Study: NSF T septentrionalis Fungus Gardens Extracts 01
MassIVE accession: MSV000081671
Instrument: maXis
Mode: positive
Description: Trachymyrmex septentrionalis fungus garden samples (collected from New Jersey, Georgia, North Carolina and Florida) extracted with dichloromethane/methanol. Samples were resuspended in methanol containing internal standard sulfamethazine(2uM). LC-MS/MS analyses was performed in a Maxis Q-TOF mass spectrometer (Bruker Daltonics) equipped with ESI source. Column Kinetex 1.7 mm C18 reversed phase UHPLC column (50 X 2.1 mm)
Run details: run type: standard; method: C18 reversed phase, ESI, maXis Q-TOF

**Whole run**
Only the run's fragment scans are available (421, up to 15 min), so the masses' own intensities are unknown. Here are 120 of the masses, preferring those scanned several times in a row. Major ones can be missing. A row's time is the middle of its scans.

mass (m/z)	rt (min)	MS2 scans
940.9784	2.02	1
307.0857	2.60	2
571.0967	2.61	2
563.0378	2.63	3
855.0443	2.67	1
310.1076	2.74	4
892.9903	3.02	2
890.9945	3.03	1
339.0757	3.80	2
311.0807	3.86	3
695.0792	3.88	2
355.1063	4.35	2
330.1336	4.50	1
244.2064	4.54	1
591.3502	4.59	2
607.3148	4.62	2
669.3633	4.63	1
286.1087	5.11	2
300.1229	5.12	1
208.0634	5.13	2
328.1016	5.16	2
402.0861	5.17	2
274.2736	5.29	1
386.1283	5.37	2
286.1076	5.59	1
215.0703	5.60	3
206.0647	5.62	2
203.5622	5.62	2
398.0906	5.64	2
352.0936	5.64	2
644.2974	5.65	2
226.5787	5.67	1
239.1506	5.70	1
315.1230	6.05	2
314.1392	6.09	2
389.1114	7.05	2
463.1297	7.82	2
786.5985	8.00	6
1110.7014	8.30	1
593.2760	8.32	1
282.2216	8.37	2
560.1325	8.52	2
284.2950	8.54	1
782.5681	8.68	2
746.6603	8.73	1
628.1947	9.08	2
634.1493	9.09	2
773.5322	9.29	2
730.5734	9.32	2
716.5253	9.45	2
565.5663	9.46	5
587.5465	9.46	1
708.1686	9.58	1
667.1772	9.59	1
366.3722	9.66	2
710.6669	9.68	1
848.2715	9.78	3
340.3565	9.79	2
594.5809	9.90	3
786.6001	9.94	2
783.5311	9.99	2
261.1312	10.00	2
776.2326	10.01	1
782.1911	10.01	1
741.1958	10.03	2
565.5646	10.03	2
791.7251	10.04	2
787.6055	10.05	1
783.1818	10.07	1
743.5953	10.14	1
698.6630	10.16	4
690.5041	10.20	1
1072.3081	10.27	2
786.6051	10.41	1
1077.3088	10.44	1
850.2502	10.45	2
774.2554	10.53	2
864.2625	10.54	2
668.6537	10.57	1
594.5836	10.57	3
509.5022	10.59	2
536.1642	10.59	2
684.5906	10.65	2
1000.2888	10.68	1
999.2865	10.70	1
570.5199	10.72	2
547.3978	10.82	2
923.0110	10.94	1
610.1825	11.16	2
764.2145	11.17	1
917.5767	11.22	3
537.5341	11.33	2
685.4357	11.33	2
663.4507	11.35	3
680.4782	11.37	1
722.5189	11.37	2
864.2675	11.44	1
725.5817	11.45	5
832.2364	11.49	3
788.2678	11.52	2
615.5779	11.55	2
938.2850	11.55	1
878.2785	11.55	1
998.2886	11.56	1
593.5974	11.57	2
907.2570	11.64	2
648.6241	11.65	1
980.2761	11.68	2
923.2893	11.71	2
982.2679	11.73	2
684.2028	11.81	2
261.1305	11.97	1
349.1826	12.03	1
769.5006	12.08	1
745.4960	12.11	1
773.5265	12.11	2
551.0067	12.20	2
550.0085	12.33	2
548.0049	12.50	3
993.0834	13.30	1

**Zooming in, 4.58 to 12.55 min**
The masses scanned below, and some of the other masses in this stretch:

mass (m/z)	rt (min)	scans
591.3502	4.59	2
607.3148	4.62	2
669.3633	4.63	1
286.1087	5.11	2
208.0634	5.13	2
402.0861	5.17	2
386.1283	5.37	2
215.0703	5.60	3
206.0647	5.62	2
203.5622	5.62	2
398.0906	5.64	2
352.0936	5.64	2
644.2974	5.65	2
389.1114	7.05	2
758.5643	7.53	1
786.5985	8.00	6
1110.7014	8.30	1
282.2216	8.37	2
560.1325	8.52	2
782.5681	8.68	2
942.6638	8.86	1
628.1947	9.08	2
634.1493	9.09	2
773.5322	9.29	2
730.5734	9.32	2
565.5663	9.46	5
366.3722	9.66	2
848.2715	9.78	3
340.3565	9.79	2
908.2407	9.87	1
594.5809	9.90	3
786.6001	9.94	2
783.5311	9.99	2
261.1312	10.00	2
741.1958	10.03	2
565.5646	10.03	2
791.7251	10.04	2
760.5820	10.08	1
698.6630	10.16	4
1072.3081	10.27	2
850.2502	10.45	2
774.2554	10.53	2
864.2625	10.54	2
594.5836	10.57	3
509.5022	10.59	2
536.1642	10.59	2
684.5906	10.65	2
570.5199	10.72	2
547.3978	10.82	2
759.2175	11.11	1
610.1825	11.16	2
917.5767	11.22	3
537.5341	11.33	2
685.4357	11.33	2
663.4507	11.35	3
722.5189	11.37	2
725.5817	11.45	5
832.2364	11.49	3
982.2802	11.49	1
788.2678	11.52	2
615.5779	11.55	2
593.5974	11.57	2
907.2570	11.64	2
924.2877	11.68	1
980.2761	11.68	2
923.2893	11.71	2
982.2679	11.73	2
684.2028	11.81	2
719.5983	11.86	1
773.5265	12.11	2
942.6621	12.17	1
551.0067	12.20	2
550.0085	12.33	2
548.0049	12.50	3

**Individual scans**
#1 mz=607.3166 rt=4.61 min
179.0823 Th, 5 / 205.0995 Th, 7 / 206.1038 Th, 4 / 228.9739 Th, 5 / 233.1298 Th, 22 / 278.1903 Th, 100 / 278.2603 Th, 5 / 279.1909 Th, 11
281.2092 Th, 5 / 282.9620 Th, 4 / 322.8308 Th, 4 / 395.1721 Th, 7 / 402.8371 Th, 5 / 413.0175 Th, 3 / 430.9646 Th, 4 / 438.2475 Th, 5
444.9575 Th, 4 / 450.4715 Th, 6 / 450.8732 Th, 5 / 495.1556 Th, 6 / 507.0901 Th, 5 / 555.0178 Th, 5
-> Best ion formula, uncertain: C38H43N2O5+.
Peaks: 179.0823: C9H11N2O2+; 278.1903: C20H24N+

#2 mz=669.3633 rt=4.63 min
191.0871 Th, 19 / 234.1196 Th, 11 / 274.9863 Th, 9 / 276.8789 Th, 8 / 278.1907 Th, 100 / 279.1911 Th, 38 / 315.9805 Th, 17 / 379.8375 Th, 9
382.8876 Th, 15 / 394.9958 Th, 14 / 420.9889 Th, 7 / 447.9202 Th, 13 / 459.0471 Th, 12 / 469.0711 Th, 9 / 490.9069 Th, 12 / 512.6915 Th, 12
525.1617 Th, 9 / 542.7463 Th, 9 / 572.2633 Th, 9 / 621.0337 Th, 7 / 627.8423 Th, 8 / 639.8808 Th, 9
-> Best ion formula, uncertain: C42H50N2NaO4+. This scan alone may not settle the call.

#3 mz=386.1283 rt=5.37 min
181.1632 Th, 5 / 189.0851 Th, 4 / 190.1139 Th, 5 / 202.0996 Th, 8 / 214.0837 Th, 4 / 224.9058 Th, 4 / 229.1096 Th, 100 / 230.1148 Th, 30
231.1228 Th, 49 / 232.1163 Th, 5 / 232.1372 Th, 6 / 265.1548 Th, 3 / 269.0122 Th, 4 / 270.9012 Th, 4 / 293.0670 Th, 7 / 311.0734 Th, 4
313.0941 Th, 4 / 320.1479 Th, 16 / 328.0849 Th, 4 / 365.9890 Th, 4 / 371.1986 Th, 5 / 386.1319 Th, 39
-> Ion C18H20N5O3S+, likely [M+H]+ of C18H19N5O3S; structure open.
Chance of each structure for C18H19N5O3S [M+H]+: Nc1ccc(S(=O)(=O)Nc2nc3ccccc3nc2N2CCOCC2)cc1: 0.21; none of these: 0.79
Peaks: 229.1096: C14H15NO2+•; 231.1228: C12H15N4O+ (C6H5NO2S lost); 232.1163: C14H18NS+ (C4H2N4O3 lost); 293.0670: C15H9N4O3+; 328.0849: C15H14N5O2S+ (C3H6O lost); 386.1319: C18H20N5O3S+ (precursor)

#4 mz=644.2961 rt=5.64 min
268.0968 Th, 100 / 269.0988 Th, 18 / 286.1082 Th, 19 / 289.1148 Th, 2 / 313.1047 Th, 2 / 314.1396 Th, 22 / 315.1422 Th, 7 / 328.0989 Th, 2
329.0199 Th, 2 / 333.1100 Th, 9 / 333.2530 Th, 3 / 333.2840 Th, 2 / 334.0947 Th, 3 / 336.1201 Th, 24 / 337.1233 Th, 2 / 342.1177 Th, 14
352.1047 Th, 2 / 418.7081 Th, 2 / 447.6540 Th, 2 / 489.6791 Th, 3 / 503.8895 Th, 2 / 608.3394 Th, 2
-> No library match. Formula candidates: C36H42N3O8+ 0.09.

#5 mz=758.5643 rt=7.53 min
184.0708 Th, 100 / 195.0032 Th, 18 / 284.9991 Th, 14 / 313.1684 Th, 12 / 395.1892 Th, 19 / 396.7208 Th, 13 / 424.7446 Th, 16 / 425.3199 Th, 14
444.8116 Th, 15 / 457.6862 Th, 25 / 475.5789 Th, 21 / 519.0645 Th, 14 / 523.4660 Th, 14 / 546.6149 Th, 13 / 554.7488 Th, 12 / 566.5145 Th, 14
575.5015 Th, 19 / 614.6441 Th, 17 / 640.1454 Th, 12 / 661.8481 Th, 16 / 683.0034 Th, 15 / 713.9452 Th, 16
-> Composition C42H81NO8P+; not identified further. This scan alone may not settle the call.

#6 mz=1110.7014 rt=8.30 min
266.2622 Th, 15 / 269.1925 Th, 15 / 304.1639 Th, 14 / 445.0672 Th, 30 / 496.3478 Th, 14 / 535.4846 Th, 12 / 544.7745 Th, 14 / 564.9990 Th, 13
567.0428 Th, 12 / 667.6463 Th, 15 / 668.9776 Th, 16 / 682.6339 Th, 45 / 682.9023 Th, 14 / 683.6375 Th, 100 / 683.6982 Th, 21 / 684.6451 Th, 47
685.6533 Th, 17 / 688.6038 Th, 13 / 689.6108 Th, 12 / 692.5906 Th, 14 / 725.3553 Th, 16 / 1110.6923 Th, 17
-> Best ion formula, uncertain: C54H106NNaO18P+. Another ion of the same compound would help confirm this.

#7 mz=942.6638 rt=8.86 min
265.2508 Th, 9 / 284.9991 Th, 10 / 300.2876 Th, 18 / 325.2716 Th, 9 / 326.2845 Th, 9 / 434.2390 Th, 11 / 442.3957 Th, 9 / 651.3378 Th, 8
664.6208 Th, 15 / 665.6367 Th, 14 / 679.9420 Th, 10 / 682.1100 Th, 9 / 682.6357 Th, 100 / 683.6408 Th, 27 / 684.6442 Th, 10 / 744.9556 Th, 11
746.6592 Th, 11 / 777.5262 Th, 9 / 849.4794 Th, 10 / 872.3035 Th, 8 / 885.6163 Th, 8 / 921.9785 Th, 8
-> A weak lead: PI-Cer 42:0;O5, C48H96NO14P, [M+H]+.
Peaks: 284.9991: C7H10O10P+; 326.2845: C23H36N+; 434.2390: C20H36NO9+; 664.6208: C42H82NO4+; 682.6357: C42H84NO5+

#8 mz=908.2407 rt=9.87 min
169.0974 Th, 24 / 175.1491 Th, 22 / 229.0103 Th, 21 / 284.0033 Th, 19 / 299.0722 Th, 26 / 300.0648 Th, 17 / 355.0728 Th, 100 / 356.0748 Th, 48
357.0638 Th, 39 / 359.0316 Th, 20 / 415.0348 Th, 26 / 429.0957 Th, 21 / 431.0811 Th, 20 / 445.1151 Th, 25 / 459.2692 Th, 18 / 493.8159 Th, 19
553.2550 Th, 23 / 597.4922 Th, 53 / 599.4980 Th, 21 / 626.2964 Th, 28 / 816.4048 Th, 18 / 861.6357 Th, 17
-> Likely siloxane background ion. This scan alone may not settle the call.

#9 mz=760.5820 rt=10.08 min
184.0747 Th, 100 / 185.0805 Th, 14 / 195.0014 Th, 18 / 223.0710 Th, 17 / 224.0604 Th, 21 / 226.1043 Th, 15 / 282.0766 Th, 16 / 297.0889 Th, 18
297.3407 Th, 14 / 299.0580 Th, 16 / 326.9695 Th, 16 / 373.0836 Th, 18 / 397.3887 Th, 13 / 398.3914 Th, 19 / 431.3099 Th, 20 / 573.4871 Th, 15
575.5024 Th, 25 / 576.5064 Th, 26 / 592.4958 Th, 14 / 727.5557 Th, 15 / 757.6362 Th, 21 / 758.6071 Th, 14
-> Likely the lipid PC 34:1 (C42H82NO8P, [M+H]+).

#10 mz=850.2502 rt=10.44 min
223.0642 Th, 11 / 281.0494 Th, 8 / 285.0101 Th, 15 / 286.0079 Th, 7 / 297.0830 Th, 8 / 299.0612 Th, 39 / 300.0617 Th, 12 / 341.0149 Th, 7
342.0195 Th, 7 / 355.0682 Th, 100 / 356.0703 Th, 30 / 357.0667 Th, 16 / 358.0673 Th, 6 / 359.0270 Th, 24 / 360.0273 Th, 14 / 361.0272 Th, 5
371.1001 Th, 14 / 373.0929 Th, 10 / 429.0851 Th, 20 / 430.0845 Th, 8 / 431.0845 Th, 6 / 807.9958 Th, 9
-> Likely siloxane background ion.

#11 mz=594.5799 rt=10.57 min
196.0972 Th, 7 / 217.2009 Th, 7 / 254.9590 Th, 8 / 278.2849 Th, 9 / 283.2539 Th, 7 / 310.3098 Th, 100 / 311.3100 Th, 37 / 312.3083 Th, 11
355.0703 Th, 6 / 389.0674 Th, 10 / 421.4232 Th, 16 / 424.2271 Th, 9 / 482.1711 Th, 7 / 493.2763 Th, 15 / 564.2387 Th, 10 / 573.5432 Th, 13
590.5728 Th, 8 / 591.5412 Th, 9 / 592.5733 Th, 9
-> Best ion formula, uncertain: C38H76NO3+. This scan alone may not settle the call.

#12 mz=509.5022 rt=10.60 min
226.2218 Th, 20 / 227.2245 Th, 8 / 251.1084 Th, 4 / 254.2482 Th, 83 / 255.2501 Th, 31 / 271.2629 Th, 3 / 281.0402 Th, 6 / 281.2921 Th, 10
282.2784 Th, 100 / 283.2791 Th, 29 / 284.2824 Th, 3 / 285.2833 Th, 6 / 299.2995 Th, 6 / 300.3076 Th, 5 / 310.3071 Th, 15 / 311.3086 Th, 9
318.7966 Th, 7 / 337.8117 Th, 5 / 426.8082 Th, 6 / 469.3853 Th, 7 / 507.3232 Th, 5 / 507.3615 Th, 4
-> [M+H]+ of C32H64N2O2; a weak lead is N-[2-(tetradecanoylamino)ethyl]hexadecanamide, CCCCCCCCCCCCCCCC(=O)NCCNC(=O)CCCCCCCCCCCCC or something close to it. This scan alone may not settle the call.
Peaks: 254.2482: C16H32NO+; 282.2784: C18H36NO+

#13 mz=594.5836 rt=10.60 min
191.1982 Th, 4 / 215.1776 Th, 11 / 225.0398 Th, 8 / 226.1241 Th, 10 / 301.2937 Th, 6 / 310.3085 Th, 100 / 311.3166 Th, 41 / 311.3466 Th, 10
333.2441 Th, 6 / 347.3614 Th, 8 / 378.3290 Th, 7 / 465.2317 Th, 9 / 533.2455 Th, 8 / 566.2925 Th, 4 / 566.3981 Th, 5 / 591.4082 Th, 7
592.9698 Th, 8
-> Composition C38H76NO3+; not identified further. This scan alone may not settle the call.

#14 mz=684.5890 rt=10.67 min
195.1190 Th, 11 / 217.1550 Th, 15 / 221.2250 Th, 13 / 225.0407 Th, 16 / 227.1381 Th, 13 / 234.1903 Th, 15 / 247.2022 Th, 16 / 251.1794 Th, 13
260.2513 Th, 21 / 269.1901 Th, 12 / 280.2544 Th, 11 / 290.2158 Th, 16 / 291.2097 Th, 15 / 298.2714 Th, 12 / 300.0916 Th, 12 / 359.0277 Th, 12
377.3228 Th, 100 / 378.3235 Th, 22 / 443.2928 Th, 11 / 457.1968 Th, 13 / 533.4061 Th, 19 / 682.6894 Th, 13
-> Best ion formula, uncertain: C39H78N3O6+. Another ion of the same compound would help confirm this.

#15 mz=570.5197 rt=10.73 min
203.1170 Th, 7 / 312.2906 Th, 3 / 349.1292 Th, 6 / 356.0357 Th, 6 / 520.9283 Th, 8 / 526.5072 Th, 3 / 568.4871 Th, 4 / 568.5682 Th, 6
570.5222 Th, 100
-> Best ion formula, uncertain: C36H69NNaO2+. Another ion of the same compound would help confirm this.

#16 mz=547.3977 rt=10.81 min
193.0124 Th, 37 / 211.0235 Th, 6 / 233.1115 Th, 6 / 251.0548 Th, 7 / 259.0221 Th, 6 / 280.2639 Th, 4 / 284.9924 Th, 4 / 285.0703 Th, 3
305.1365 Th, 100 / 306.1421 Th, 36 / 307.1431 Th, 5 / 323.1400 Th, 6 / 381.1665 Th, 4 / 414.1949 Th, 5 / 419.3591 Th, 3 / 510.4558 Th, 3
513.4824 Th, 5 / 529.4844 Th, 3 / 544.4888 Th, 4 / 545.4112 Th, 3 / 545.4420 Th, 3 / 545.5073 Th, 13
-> Composition C33H55O6+; not identified further. This scan alone may not settle the call.

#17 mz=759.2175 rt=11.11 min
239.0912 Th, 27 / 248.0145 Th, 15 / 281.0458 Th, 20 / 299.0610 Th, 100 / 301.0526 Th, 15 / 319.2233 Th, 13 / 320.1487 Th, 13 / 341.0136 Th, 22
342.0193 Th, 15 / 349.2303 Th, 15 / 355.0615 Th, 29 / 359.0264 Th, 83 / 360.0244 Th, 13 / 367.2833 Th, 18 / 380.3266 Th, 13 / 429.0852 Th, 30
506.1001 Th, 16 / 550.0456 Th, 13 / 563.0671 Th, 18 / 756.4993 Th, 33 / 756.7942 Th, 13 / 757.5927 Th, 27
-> Likely siloxane background ion. This scan alone may not settle the call.

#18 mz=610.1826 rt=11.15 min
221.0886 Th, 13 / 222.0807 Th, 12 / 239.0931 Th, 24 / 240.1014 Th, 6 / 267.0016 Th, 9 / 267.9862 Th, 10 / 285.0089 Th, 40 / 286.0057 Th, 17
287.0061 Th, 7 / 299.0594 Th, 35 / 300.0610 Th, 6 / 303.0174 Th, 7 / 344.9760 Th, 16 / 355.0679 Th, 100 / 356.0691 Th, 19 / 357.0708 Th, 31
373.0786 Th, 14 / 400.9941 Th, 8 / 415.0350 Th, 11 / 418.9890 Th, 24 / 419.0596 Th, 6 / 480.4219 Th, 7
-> Likely siloxane background ion. This scan alone may not settle the call.

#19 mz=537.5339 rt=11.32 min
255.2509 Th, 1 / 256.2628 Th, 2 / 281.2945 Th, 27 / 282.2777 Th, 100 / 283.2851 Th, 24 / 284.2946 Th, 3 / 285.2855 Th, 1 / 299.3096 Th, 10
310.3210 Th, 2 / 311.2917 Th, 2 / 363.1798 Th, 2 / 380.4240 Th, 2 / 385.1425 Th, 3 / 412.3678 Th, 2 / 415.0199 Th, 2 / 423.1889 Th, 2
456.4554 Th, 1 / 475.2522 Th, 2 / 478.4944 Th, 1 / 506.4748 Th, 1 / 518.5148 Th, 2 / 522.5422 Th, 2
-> [M+H]+ of C34H68N2O2; a weak lead is N-[2-(hexadecanoylamino)ethyl]hexadecanamide, CCCCCCCCCCCCCCCC(=O)NCCNC(=O)CCCCCCCCCCCCCCC or something close to it. This scan alone may not settle the call.
Peaks: 281.2945: C18H37N2+; 282.2777: C18H36NO+

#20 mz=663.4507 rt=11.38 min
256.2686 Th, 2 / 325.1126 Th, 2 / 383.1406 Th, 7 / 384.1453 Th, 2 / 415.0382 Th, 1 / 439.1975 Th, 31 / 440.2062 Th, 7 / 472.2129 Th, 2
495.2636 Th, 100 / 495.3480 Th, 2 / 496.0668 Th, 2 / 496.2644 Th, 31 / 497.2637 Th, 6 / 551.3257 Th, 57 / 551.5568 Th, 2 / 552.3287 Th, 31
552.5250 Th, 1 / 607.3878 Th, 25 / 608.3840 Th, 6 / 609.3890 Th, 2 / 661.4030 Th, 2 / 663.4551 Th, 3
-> [M+H]+ of C42H63O4P, probably Tris(2,4-di-tert-butylphenyl)phosphate, CC(C)(C)c1ccc(OP(=O)(Oc2ccc(C(C)(C)C)cc2C(C)(C)C)Oc2ccc(C(C)(C)C)cc2C(C)(C)C)c(C(C)(C)C)c1. Class: Organic phosphoric acids and derivatives.
Chance of each structure for C42H63O4P [M+H]+: Tris(2,4-di-tert-butylphenyl)phosphate, CC(C)(C)c1ccc(OP(=O)(Oc2ccc(C(C)(C)C)cc2C(C)(C)C)Oc2ccc(C(C)(C)C)cc2C(C)(C)C)c(C(C)(C)C)c1: 0.83; none of these: 0.17
Peaks: 383.1406: C22H24O4P+; 495.2636: C30H40O4P+ (C12H24 lost); 551.3257: C34H48O4P+ (C8H16 lost); 607.3878: C38H56O4P+ (C4H8 lost); 663.4551: C42H64O4P+ (precursor)

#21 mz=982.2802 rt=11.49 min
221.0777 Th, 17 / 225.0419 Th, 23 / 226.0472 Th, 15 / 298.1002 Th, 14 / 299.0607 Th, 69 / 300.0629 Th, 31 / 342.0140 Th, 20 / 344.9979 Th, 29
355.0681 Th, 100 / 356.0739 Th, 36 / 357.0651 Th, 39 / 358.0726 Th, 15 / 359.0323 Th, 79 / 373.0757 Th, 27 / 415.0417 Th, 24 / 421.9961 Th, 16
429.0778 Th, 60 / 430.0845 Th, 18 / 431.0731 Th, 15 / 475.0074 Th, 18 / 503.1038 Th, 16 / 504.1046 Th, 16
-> Best ion formula, uncertain: C43H52NO25+.
Peaks: 225.0419: C13H7NO3+•; 226.0472: C10H10O6+•; 299.0607: C9H15O11+; 355.0681: C18H13NO7+•; 357.0651: C11H17O13+; 373.0757: C15H17O11+; 421.9961: C13H10O16+•; 504.1046: C12H26NO20+

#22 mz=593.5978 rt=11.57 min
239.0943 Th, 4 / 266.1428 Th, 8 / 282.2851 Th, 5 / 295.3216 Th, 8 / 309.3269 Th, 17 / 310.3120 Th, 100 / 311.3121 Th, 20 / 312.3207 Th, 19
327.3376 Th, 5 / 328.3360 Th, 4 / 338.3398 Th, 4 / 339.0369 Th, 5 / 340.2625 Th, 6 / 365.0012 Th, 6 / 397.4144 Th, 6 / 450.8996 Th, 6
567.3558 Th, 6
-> Composition C38H77N2O2+; not identified further. This scan alone may not settle the call.

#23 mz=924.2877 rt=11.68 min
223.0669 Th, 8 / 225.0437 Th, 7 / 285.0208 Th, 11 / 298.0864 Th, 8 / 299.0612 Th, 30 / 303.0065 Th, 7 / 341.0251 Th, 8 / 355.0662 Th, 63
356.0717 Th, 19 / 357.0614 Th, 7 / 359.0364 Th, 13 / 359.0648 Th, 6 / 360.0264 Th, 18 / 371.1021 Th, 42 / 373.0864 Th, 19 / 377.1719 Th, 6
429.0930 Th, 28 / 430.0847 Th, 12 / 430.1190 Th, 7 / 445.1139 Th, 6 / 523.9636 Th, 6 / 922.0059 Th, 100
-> Likely siloxane background ion. This scan alone may not settle the call.

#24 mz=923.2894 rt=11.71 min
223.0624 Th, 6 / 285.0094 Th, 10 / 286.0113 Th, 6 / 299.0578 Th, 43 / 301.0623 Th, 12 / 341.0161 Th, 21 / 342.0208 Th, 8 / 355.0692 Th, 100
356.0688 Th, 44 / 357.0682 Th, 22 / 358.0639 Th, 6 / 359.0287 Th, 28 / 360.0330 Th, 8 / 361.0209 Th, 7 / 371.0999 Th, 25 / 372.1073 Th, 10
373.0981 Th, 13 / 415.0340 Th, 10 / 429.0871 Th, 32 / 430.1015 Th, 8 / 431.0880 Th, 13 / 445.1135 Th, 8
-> Likely siloxane background ion.

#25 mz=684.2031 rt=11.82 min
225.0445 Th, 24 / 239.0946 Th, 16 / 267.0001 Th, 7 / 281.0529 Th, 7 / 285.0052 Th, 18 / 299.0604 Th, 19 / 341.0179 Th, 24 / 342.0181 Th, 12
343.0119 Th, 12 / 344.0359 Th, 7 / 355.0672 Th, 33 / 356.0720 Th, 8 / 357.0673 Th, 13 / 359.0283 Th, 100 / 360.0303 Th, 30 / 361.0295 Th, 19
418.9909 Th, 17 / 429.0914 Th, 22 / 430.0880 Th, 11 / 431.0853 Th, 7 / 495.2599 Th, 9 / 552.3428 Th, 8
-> Likely siloxane background ion.

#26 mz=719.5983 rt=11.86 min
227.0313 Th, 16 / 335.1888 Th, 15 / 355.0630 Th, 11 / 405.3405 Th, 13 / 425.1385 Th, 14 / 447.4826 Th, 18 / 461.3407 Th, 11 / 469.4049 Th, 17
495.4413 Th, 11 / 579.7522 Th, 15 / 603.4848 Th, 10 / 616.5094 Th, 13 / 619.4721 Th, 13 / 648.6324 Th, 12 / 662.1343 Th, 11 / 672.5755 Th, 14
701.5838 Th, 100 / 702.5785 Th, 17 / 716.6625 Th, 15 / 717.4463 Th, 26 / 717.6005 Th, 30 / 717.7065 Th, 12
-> Best ion formula, uncertain: C46H80NaO4+. This scan alone may not settle the call.

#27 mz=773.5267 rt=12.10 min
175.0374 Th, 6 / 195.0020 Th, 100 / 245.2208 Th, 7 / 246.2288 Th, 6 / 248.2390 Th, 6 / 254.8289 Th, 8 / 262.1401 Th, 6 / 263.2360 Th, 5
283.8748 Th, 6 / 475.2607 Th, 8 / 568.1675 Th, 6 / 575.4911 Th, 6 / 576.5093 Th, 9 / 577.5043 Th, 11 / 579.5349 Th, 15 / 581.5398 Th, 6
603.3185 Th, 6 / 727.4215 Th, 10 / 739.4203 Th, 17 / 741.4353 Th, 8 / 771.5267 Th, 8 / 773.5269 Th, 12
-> Ion C40H79NaO10P+, likely [M+Na]+ of C40H79O10P; structure open. This scan alone may not settle the call.
Peaks: 175.0374: C3H12O6P+; 195.0020: C3H9NaO6P+; 263.2360: C18H31O+; 577.5043: C33H69O7+ (C7H10NaO3P lost); 579.5349: C37H71O4+ (C3H8NaO6P lost); 773.5269: C40H79NaO10P+ (precursor)

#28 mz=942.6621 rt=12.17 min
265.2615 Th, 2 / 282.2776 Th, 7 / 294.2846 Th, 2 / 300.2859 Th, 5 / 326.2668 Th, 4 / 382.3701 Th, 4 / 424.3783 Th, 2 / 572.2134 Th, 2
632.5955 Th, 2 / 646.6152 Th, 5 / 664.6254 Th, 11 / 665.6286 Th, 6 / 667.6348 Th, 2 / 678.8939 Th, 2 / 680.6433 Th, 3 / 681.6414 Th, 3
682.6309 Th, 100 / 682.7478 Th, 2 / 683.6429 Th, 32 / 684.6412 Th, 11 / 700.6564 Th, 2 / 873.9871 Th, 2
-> Likely the lipid PI-Cer 42:0;O5 (C48H96NO14P, [M+H]+).
Peaks: 282.2776: C18H36NO+; 646.6152: C42H80NO3+; 664.6254: C42H82NO4+; 682.6309: C42H84NO5+; 683.6429: C43H88O3P+; 684.6412: C42H87NO3P+

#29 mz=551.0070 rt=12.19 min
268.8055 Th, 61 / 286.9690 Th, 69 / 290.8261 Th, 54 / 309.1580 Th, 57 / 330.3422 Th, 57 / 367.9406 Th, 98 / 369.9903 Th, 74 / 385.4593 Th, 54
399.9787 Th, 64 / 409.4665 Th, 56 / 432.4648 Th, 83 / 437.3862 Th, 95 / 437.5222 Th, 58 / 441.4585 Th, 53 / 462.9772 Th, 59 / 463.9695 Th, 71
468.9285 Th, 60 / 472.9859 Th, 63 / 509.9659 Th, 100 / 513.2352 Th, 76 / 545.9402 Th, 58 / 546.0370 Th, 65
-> Likely inorganic or metal-containing ion.

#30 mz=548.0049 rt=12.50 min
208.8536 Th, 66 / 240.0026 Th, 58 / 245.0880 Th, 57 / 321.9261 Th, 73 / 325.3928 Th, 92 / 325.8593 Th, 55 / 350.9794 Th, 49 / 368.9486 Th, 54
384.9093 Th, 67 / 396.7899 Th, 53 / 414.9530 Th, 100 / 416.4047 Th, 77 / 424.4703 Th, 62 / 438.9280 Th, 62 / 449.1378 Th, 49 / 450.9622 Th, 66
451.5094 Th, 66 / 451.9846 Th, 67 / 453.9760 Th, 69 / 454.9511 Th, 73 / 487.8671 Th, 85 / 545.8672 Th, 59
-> Likely inorganic or metal-containing ion.

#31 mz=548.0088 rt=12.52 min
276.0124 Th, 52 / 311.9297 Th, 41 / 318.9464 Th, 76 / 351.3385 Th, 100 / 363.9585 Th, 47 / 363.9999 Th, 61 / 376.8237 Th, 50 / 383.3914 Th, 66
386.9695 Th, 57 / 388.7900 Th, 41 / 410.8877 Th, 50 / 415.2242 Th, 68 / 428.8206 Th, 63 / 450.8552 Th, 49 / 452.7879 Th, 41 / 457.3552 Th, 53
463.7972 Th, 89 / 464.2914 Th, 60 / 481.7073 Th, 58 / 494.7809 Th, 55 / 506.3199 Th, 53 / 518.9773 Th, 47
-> Likely inorganic or metal-containing ion.

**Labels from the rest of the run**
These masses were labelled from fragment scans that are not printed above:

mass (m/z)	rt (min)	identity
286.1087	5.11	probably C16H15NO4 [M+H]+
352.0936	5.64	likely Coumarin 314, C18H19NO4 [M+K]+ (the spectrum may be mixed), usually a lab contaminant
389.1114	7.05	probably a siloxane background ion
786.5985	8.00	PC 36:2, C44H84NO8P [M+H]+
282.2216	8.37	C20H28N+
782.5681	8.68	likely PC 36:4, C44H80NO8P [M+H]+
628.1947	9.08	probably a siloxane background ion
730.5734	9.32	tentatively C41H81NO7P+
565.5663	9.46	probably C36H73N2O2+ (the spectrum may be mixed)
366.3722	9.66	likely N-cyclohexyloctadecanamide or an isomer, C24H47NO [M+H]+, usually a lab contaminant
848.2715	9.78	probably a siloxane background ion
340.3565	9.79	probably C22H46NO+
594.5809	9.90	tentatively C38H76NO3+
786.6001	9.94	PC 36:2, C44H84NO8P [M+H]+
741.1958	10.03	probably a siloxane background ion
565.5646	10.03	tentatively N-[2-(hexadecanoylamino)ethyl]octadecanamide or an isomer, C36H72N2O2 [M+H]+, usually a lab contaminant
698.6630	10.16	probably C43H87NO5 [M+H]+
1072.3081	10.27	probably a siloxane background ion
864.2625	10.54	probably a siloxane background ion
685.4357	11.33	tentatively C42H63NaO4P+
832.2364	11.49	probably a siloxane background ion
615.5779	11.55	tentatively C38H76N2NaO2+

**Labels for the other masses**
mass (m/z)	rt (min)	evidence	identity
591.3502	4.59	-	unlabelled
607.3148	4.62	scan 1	tentatively C38H43N2O5+
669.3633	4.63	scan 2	tentatively C42H50N2NaO4+
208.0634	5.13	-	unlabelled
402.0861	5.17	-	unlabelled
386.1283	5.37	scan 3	probably C18H19N5O3S [M+H]+
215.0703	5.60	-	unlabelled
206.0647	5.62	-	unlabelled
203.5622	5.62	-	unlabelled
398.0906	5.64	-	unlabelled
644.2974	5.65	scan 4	unlabelled
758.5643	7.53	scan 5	probably C42H81NO8P+
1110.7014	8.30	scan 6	tentatively C54H106NNaO18P+
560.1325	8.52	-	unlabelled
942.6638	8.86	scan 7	tentatively PI-Cer 42:0;O5, C48H96NO14P [M+H]+
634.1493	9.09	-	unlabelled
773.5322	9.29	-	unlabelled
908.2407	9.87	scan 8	probably a siloxane background ion
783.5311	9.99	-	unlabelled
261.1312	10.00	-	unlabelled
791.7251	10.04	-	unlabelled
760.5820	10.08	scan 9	likely PC 34:1, C42H82NO8P [M+H]+
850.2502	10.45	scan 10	probably a siloxane background ion
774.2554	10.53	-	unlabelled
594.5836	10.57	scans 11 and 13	tentatively C38H76NO3+
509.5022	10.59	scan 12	tentatively N-[2-(tetradecanoylamino)ethyl]hexadecanamide or an isomer, C32H64N2O2 [M+H]+, usually a lab contaminant
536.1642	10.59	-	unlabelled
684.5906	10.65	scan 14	tentatively C39H78N3O6+
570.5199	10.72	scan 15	tentatively C36H69NNaO2+
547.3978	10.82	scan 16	probably C33H55O6+
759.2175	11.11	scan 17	probably a siloxane background ion
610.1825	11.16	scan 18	probably a siloxane background ion
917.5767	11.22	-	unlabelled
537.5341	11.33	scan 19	tentatively N-[2-(hexadecanoylamino)ethyl]hexadecanamide or an isomer, C34H68N2O2 [M+H]+, usually a lab contaminant
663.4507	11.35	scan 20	likely Tris(2,4-di-tert-butylphenyl)phosphate, C42H63O4P [M+H]+, usually a lab contaminant
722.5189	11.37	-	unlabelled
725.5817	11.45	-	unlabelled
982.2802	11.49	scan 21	tentatively C43H52NO25+
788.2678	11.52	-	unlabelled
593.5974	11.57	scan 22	probably C38H77N2O2+
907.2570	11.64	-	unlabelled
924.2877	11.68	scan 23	probably a siloxane background ion
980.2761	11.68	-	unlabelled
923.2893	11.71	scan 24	probably a siloxane background ion
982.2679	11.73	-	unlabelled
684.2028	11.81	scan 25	probably a siloxane background ion
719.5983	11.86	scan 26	tentatively C46H80NaO4+
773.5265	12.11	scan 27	probably C40H79O10P [M+Na]+
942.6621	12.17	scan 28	likely PI-Cer 42:0;O5, C48H96NO14P [M+H]+
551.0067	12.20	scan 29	probably an inorganic or metal-containing ion
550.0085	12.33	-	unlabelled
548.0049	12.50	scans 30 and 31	probably an inorganic or metal-containing ion